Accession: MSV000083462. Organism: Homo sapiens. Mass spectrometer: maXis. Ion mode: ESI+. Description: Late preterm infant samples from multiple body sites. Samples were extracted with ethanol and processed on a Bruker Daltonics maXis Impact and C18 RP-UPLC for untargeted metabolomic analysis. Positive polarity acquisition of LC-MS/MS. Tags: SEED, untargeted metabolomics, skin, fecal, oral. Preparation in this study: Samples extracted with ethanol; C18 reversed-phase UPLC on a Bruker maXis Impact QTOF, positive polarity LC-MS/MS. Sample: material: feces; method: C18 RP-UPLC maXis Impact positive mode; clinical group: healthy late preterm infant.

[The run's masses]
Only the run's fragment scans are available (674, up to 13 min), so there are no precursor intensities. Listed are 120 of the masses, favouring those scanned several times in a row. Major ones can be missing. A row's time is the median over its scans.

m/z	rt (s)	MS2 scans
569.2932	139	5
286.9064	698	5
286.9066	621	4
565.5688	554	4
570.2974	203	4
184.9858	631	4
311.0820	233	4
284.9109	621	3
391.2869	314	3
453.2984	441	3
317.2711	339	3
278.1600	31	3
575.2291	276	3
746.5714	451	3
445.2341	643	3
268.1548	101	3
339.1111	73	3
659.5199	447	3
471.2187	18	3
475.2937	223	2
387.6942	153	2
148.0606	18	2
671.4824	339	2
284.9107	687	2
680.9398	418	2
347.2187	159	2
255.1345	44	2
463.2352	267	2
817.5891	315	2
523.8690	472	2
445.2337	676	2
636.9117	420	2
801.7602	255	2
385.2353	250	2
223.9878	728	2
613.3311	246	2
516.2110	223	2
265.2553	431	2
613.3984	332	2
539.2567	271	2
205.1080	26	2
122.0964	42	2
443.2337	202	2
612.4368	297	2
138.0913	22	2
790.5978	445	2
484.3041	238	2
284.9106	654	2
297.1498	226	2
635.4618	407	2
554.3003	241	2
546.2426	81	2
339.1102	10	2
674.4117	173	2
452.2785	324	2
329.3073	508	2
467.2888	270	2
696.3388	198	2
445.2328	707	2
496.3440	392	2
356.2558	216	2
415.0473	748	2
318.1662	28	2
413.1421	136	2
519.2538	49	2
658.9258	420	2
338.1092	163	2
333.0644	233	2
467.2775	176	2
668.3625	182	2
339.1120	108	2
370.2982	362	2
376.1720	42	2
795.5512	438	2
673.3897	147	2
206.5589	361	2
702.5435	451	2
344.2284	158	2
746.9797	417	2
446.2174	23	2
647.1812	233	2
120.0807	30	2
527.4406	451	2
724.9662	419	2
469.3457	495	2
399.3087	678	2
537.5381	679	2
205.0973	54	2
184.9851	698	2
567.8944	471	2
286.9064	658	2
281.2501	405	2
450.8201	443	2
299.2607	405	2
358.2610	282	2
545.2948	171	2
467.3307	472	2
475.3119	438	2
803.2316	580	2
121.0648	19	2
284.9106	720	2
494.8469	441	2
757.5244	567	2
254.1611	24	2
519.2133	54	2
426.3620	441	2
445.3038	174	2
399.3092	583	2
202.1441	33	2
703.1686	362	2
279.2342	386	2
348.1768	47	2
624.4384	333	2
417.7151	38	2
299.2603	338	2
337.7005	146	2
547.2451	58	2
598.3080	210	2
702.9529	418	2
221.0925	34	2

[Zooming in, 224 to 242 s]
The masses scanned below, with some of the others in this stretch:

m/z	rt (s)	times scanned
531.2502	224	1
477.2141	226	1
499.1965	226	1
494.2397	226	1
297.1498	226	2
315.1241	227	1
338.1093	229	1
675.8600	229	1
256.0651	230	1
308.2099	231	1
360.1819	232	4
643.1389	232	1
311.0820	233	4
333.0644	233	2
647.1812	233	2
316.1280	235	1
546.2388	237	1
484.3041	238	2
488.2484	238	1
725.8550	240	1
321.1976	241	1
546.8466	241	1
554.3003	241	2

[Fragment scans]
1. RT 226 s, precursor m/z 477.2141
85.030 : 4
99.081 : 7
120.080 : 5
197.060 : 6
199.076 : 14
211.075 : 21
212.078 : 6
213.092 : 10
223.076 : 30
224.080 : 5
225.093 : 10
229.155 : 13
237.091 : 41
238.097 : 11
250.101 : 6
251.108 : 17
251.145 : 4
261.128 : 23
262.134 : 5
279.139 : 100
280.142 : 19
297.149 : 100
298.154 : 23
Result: C25H33O9+; most likely C25H32O9 as [M+H]+. No structure assigned. (p = 0.99).
Fragment ions:
  85.030 = C4H5O2+
  99.081 = C6H11O+
  197.060 = C13H9O2+
  199.076 = C13H11O2+
  211.075 = C14H11O2+
  213.092 = C14H13O2+
  223.076 = C15H11O2+
  225.093 = C15H13O2+
  237.091 = C16H13O2+
  251.108 = C17H15O2+
  251.145 = C18H19O+
  261.128 = C19H17O+
  279.139 = C19H19O2+ loss of C6H14O7
  297.149 = C19H21O3+ loss of C6H12O6

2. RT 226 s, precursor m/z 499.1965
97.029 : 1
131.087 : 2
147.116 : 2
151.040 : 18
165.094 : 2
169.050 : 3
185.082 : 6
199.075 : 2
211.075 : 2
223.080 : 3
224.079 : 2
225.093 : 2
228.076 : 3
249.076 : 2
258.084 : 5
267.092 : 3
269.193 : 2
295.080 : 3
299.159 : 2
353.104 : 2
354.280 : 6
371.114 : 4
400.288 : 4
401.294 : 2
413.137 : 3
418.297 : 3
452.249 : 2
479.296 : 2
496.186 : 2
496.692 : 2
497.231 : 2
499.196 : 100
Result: Appears at about the same time as scan 1, and together they fit one molecule, C25H32O9, as [M+H]+ there and [M+Na]+ here. So this ion is probably C25H32NaO9+.
Fragment ions:
  97.029 = C5H5O2+
  131.087 = C10H11+
  151.040 = C8H7O3+
  165.094 = C10H13O2+
  169.050 = C8H9O4+
  185.082 = C9H13O4+
  223.080 = C8H15O7+
  225.093 = C15H13O2+
  269.193 = C19H25O+
  353.104 = C18H18NaO6+ loss of C7H14O3
  499.196 = precursor

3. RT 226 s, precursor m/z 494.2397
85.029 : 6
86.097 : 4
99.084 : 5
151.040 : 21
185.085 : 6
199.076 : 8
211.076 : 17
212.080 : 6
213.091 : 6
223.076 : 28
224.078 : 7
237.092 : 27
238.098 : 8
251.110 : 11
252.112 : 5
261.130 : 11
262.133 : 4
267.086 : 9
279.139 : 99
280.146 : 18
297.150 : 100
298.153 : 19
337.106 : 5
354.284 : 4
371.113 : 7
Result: Elutes with scan 1, and together they fit one molecule, C25H32O9, as [M+H]+ there and [M+NH4]+ here. That would make the ion C25H36NO9+.
Fragment ions:
  85.029 = C4H5O2+
  151.040 = C8H7O3+
  199.076 = C13H11O2+
  211.076 = C14H11O2+
  213.091 = C14H13O2+
  223.076 = C15H11O2+
  237.092 = C16H13O2+
  251.110 = C17H15O2+
  261.130 = C19H17O+
  267.086 = C13H15O6+
  297.150 = C19H21O3+ loss of C6H15NO6

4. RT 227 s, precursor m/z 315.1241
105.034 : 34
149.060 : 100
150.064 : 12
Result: Tentatively Diethylene glycol dibenzoate, O=C(OCCOCCOC(=O)c1ccccc1)c1ccccc1 (C18H18O5, [M+H]+). (p = 0.56).
Fragment ions:
  105.034 = C7H5O+
  149.060 = C9H9O2+ loss of C9H10O3
Ranked candidates for C18H18O5 [M+H]+:
  Diethylene glycol dibenzoate, O=C(OCCOCCOC(=O)c1ccccc1)c1ccccc1 56%
  other 44%

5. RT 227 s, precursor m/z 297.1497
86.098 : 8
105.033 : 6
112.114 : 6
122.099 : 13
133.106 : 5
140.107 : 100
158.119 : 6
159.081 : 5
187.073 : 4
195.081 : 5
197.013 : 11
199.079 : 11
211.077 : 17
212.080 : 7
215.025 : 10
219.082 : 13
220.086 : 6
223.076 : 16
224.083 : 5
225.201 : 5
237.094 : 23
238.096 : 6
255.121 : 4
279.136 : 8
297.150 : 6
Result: Ion formula C19H21O3+; adduct and structure open. This scan alone may not settle the call. Much of the strong signal is not assigned to this ion.

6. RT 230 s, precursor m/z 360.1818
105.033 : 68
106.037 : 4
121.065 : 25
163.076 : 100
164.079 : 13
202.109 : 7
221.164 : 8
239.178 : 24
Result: Tentatively Di(propylene glycol) dibenzoate, CC(COCC(C)OC(=O)c1ccccc1)OC(=O)c1ccccc1 (C20H22O5, [M+NH4]+). (p = 0.61). Class: Benzene and substituted derivatives.
Fragment ions:
  105.033 = C7H5O+
  121.065 = C8H9O+
  163.076 = C10H11O2+ loss of C10H15NO3
  202.109 = C9H16NO4+ loss of C11H10O
  239.178 = C18H23+ loss of C2H3NO5
Ranked candidates for C20H22O5 [M+NH4]+:
  Di(propylene glycol) dibenzoate, CC(COCC(C)OC(=O)c1ccccc1)OC(=O)c1ccccc1 61%
  2-(2-benzoyloxypropoxy)propyl benzoate, CC(COC(=O)c1ccccc1)OCC(C)OC(=O)c1ccccc1 14%
  2-(1-benzoyloxypropan-2-yloxy)propyl benzoate, CC(COC(=O)c1ccccc1)OC(C)COC(=O)c1ccccc1 6%
  3-(3-benzoyloxypropoxy)propyl benzoate, O=C(OCCCOCCCOC(=O)c1ccccc1)c1ccccc1 4%
  other 15%

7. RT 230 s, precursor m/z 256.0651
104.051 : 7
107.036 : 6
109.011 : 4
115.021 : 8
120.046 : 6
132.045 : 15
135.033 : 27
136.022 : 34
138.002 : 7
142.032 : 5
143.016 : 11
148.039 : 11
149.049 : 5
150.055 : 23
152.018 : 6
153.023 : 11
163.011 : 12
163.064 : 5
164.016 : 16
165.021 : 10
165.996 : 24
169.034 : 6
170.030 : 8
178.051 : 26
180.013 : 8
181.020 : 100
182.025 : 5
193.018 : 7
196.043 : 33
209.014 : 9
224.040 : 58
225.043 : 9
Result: Ranked ion formulas (unconfirmed): C11H14NO4S+ 0.82. The first would be C11H13NO4S as [M+H]+. Assuming C11H14NO4S+: assigned ions: 224.040 C10H10NO3S+, 196.043 C9H10NO2S+, 180.013 C8H6NO2S+, 178.051 C9H8NO3+, 170.030 C7H8NO2S+, 169.034 C8H9O2S+, 165.996 C7H4NO2S+, 165.021 C5H9O4S+, 164.016 C8H6NOS+, 153.023 C4H9O4S+, 152.018 C7H6NOS+, 150.055 C8H8NO2+, 148.039 C8H6NO2+, 143.016 C6H7O2S+, 142.032 C6H8NOS+, 138.002 C6H4NOS+, 136.022 C7H6NS+, 132.045 C8H6NO+, 120.046 C7H6NO+, 115.021 C5H7OS+, 109.011 C6H5S+, 107.036 C3H7O4+, 104.051 C7H6N+. Neutral losses: CH4O to 224.040, C2H4O2 to 196.043.

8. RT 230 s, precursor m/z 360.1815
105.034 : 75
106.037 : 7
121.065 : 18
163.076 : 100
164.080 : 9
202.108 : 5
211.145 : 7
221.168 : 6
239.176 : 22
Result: Tentatively Di(propylene glycol) dibenzoate, CC(COCC(C)OC(=O)c1ccccc1)OC(=O)c1ccccc1 (C20H22O5, [M+NH4]+). (p = 0.61). Class: Benzene and substituted derivatives.
Fragment ions:
  105.034 = C7H5O+
  121.065 = C8H9O+
  163.076 = C10H11O2+ loss of C10H15NO3
  202.108 = C9H16NO4+ loss of C11H10O
Ranked candidates for C20H22O5 [M+NH4]+:
  Di(propylene glycol) dibenzoate, CC(COCC(C)OC(=O)c1ccccc1)OC(=O)c1ccccc1 61%
  2-(2-benzoyloxypropoxy)propyl benzoate, CC(COC(=O)c1ccccc1)OCC(C)OC(=O)c1ccccc1 14%
  2-(1-benzoyloxypropan-2-yloxy)propyl benzoate, CC(COC(=O)c1ccccc1)OC(C)COC(=O)c1ccccc1 6%
  3-(3-benzoyloxypropoxy)propyl benzoate, O=C(OCCCOCCCOC(=O)c1ccccc1)c1ccccc1 4%
  other 15%

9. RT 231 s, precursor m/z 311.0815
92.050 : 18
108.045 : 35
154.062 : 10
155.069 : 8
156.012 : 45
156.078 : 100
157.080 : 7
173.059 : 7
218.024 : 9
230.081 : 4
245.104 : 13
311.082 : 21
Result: Likely Sulfadimethoxine, COc1cc(NS(=O)(=O)c2ccc(N)cc2)nc(OC)n1 (C12H14N4O4S, [M+H]+). (p = 0.79).
Fragment ions:
  92.050 = C6H6N+
  108.045 = C6H6NO+
  154.062 = C6H8N3O2+ loss of C6H7NO2S
  156.012 = C6H6NO2S+ loss of C6H9N3O2
  156.078 = C6H10N3O2+ loss of C6H5NO2S
  218.024 = C6H8N3O4S+ loss of C6H7N
  245.104 = C12H13N4O2+ loss of H2O2S
  311.082 = precursor
Ranked candidates for C12H14N4O4S [M+H]+:
  Sulfadimethoxine, COc1cc(NS(=O)(=O)c2ccc(N)cc2)nc(OC)n1 79%
  sulphamoprine, COc1cc(OC)nc(NS(=O)(=O)c2ccc(N)cc2)n1 9%
  Sulfadoxine, COc1ncnc(NS(=O)(=O)c2ccc(N)cc2)c1OC 5%
  other 7%

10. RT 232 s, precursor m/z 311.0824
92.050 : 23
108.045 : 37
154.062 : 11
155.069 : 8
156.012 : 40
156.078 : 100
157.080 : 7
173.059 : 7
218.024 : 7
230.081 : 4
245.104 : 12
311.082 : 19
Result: Likely Sulfadimethoxine, COc1cc(NS(=O)(=O)c2ccc(N)cc2)nc(OC)n1 (C12H14N4O4S, [M+H]+). (p = 0.79). Class: Benzene and substituted derivatives.
Fragment ions:
  92.050 = C6H6N+
  108.045 = C6H6NO+
  154.062 = C6H8N3O2+ loss of C6H7NO2S
  156.012 = C6H6NO2S+ loss of C6H9N3O2
  156.078 = C6H10N3O2+ loss of C6H5NO2S
  218.024 = C6H8N3O4S+ loss of C6H7N
  245.104 = C12H13N4O2+ loss of H2O2S
  311.082 = precursor
Ranked candidates for C12H14N4O4S [M+H]+:
  Sulfadimethoxine, COc1cc(NS(=O)(=O)c2ccc(N)cc2)nc(OC)n1 79%
  sulphamoprine, COc1cc(OC)nc(NS(=O)(=O)c2ccc(N)cc2)n1 9%
  Sulfadoxine, COc1ncnc(NS(=O)(=O)c2ccc(N)cc2)c1OC 5%
  other 7%

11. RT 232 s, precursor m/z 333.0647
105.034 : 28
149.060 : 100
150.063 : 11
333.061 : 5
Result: Elutes with scan 9, and the two masses fit one molecule, C12H14N4O4S, as [M+H]+ there and [M+Na]+ here. Likely Sulfadimethoxine, COc1cc(NS(=O)(=O)c2ccc(N)cc2)nc(OC)n1 (C12H14N4O4S, [M+Na]+). (p = 0.74). Class: Benzene and substituted derivatives. This ion alone may not settle the call.
Fragment ions:
  105.034 = C7H5O+
  149.060 = C9H9O2+ loss of C3H5N4NaO2S
  333.061 = precursor

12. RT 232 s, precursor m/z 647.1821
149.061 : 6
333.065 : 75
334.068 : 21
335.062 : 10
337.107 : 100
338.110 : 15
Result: Ranked ion formulas (unconfirmed): C27H35O18+ 0.23.

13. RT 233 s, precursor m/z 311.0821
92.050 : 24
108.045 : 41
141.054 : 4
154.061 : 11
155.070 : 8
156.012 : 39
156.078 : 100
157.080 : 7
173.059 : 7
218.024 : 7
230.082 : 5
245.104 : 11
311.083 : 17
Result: Likely Sulfadimethoxine, COc1cc(NS(=O)(=O)c2ccc(N)cc2)nc(OC)n1 (C12H14N4O4S, [M+H]+). (p = 0.79).
Fragment ions:
  92.050 = C6H6N+
  108.045 = C6H6NO+
  154.061 = C6H8N3O2+ loss of C6H7NO2S
  156.012 = C6H6NO2S+ loss of C6H9N3O2
  156.078 = C6H10N3O2+ loss of C6H5NO2S
  218.024 = C6H8N3O4S+ loss of C6H7N
  245.104 = C12H13N4O2+ loss of H2O2S
  311.083 = precursor
Ranked candidates for C12H14N4O4S [M+H]+:
  Sulfadimethoxine, COc1cc(NS(=O)(=O)c2ccc(N)cc2)nc(OC)n1 79%
  sulphamoprine, COc1cc(OC)nc(NS(=O)(=O)c2ccc(N)cc2)n1 9%
  Sulfadoxine, COc1ncnc(NS(=O)(=O)c2ccc(N)cc2)c1OC 5%
  other 7%

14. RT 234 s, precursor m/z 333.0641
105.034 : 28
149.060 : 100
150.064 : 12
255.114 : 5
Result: Comes out with scan 9, and together they fit one molecule, C12H14N4O4S, as [M+H]+ there and [M+Na]+ here. Likely Sulfadimethoxine, COc1cc(NS(=O)(=O)c2ccc(N)cc2)nc(OC)n1 (C12H14N4O4S, [M+Na]+). (p = 0.74). Class: Benzene and substituted derivatives. This ion alone may not settle the call.
Fragment ions:
  105.034 = C7H5O+
  149.060 = C9H9O2+ loss of C3H5N4NaO2S

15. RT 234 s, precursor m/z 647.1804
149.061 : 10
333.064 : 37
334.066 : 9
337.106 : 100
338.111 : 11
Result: Ranked ion formulas (unconfirmed): C34H31O13+ 0.14; C27H35O18+ 0.09.

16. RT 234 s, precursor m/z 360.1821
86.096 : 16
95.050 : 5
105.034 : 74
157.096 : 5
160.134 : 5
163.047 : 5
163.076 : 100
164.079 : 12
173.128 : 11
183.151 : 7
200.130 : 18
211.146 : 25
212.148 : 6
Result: Tentatively Di(propylene glycol) dibenzoate, CC(COCC(C)OC(=O)c1ccccc1)OC(=O)c1ccccc1 (C20H22O5, [M+NH4]+). (p = 0.60). Class: Benzene and substituted derivatives.
Fragment ions:
  95.050 = C6H7O+
  105.034 = C7H5O+
  160.134 = C8H18NO2+
  163.076 = C10H11O2+ loss of C10H15NO3
  200.130 = C10H18NO3+ loss of C10H8O2
Ranked candidates for C20H22O5 [M+NH4]+:
  Di(propylene glycol) dibenzoate, CC(COCC(C)OC(=O)c1ccccc1)OC(=O)c1ccccc1 60%
  2-(2-benzoyloxypropoxy)propyl benzoate, CC(COC(=O)c1ccccc1)OCC(C)OC(=O)c1ccccc1 14%
  2-(1-benzoyloxypropan-2-yloxy)propyl benzoate, CC(COC(=O)c1ccccc1)OC(C)COC(=O)c1ccccc1 6%
  3-(3-benzoyloxypropoxy)propyl benzoate, O=C(OCCCOCCCOC(=O)c1ccccc1)c1ccccc1 4%
  other 16%

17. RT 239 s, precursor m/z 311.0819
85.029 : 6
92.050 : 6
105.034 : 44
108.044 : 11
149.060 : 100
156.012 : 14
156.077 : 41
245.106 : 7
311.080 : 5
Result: Best ion formula, uncertain: C12H15N4O4S+. (p = 0.60).
Fragment ions:
  85.029 = C4H5O2+
  92.050 = C6H6N+
  105.034 = C7H5O+
  149.060 = C9H9O2+ loss of C3H6N4O2S
  156.012 = C6H6NO2S+ loss of C6H9N3O2
  156.077 = C6H10N3O2+ loss of C6H5NO2S
  245.106 = C12H13N4O2+ loss of H2O2S
  311.080 = precursor

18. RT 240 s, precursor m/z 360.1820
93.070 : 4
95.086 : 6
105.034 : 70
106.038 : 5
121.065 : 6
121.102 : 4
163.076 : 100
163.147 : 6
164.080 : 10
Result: Tentatively Di(propylene glycol) dibenzoate, CC(COCC(C)OC(=O)c1ccccc1)OC(=O)c1ccccc1 (C20H22O5, [M+NH4]+). (p = 0.61). Class: Benzene and substituted derivatives.
Fragment ions:
  93.070 = C7H9+
  95.086 = C7H11+
  105.034 = C7H5O+
  121.065 = C8H9O+
  121.102 = C9H13+
  163.076 = C10H11O2+ loss of C10H15NO3
Ranked candidates for C20H22O5 [M+NH4]+:
  Di(propylene glycol) dibenzoate, CC(COCC(C)OC(=O)c1ccccc1)OC(=O)c1ccccc1 61%
  2-(2-benzoyloxypropoxy)propyl benzoate, CC(COC(=O)c1ccccc1)OCC(C)OC(=O)c1ccccc1 14%
  2-(1-benzoyloxypropan-2-yloxy)propyl benzoate, CC(COC(=O)c1ccccc1)OC(C)COC(=O)c1ccccc1 6%
  3-(3-benzoyloxypropoxy)propyl benzoate, O=C(OCCCOCCCOC(=O)c1ccccc1)c1ccccc1 4%
  other 15%

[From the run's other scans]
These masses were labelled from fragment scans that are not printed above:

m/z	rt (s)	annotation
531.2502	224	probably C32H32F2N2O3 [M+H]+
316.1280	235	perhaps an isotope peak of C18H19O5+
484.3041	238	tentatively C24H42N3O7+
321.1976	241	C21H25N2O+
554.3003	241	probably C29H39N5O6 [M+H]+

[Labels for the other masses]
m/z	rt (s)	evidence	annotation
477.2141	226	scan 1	probably C25H32O9 [M+H]+
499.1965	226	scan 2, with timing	probably [M+Na]+ of the molecule that gives 477.2141 (C25H32O9)
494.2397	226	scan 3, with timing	probably [M+NH4]+ of the molecule that gives 477.2141 (C25H32O9)
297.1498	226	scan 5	probably C19H21O3+ (the spectrum may be mixed)
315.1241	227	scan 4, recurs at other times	tentatively Diethylene glycol dibenzoate, C18H18O5 [M+H]+, usually a lab contaminant (perhaps background, or a peak's tail)
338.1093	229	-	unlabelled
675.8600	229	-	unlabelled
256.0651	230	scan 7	unlabelled
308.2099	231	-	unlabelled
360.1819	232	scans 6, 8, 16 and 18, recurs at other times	tentatively Di(propylene glycol) dibenzoate, C20H22O5 [M+NH4]+, usually a lab contaminant (perhaps background, or a peak's tail)
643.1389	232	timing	probably [2M+Na]+ of the molecule that gives 311.0820 (likely Sulfadimethoxine), often an added standard
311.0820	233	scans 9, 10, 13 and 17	likely Sulfadimethoxine, C12H14N4O4S [M+H]+, often an added standard
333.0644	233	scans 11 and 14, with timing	probably [M+Na]+ of the molecule that gives 311.0820 (likely Sulfadimethoxine), often an added standard
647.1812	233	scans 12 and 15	unlabelled
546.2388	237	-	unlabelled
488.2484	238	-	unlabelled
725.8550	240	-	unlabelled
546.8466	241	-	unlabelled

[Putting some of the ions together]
- At 226 s, 3 masses probably come from one molecule, C25H32O9: 477.2141 [M+H]+, 499.1965 [M+Na]+ and 494.2397 [M+NH4]+.
- At 233 s, 3 masses probably come from one molecule, likely Sulfadimethoxine (C12H14N4O4S), often an added standard: 311.0820 [M+H]+, 333.0644 [M+Na]+ and 643.1389 [2M+Na]+.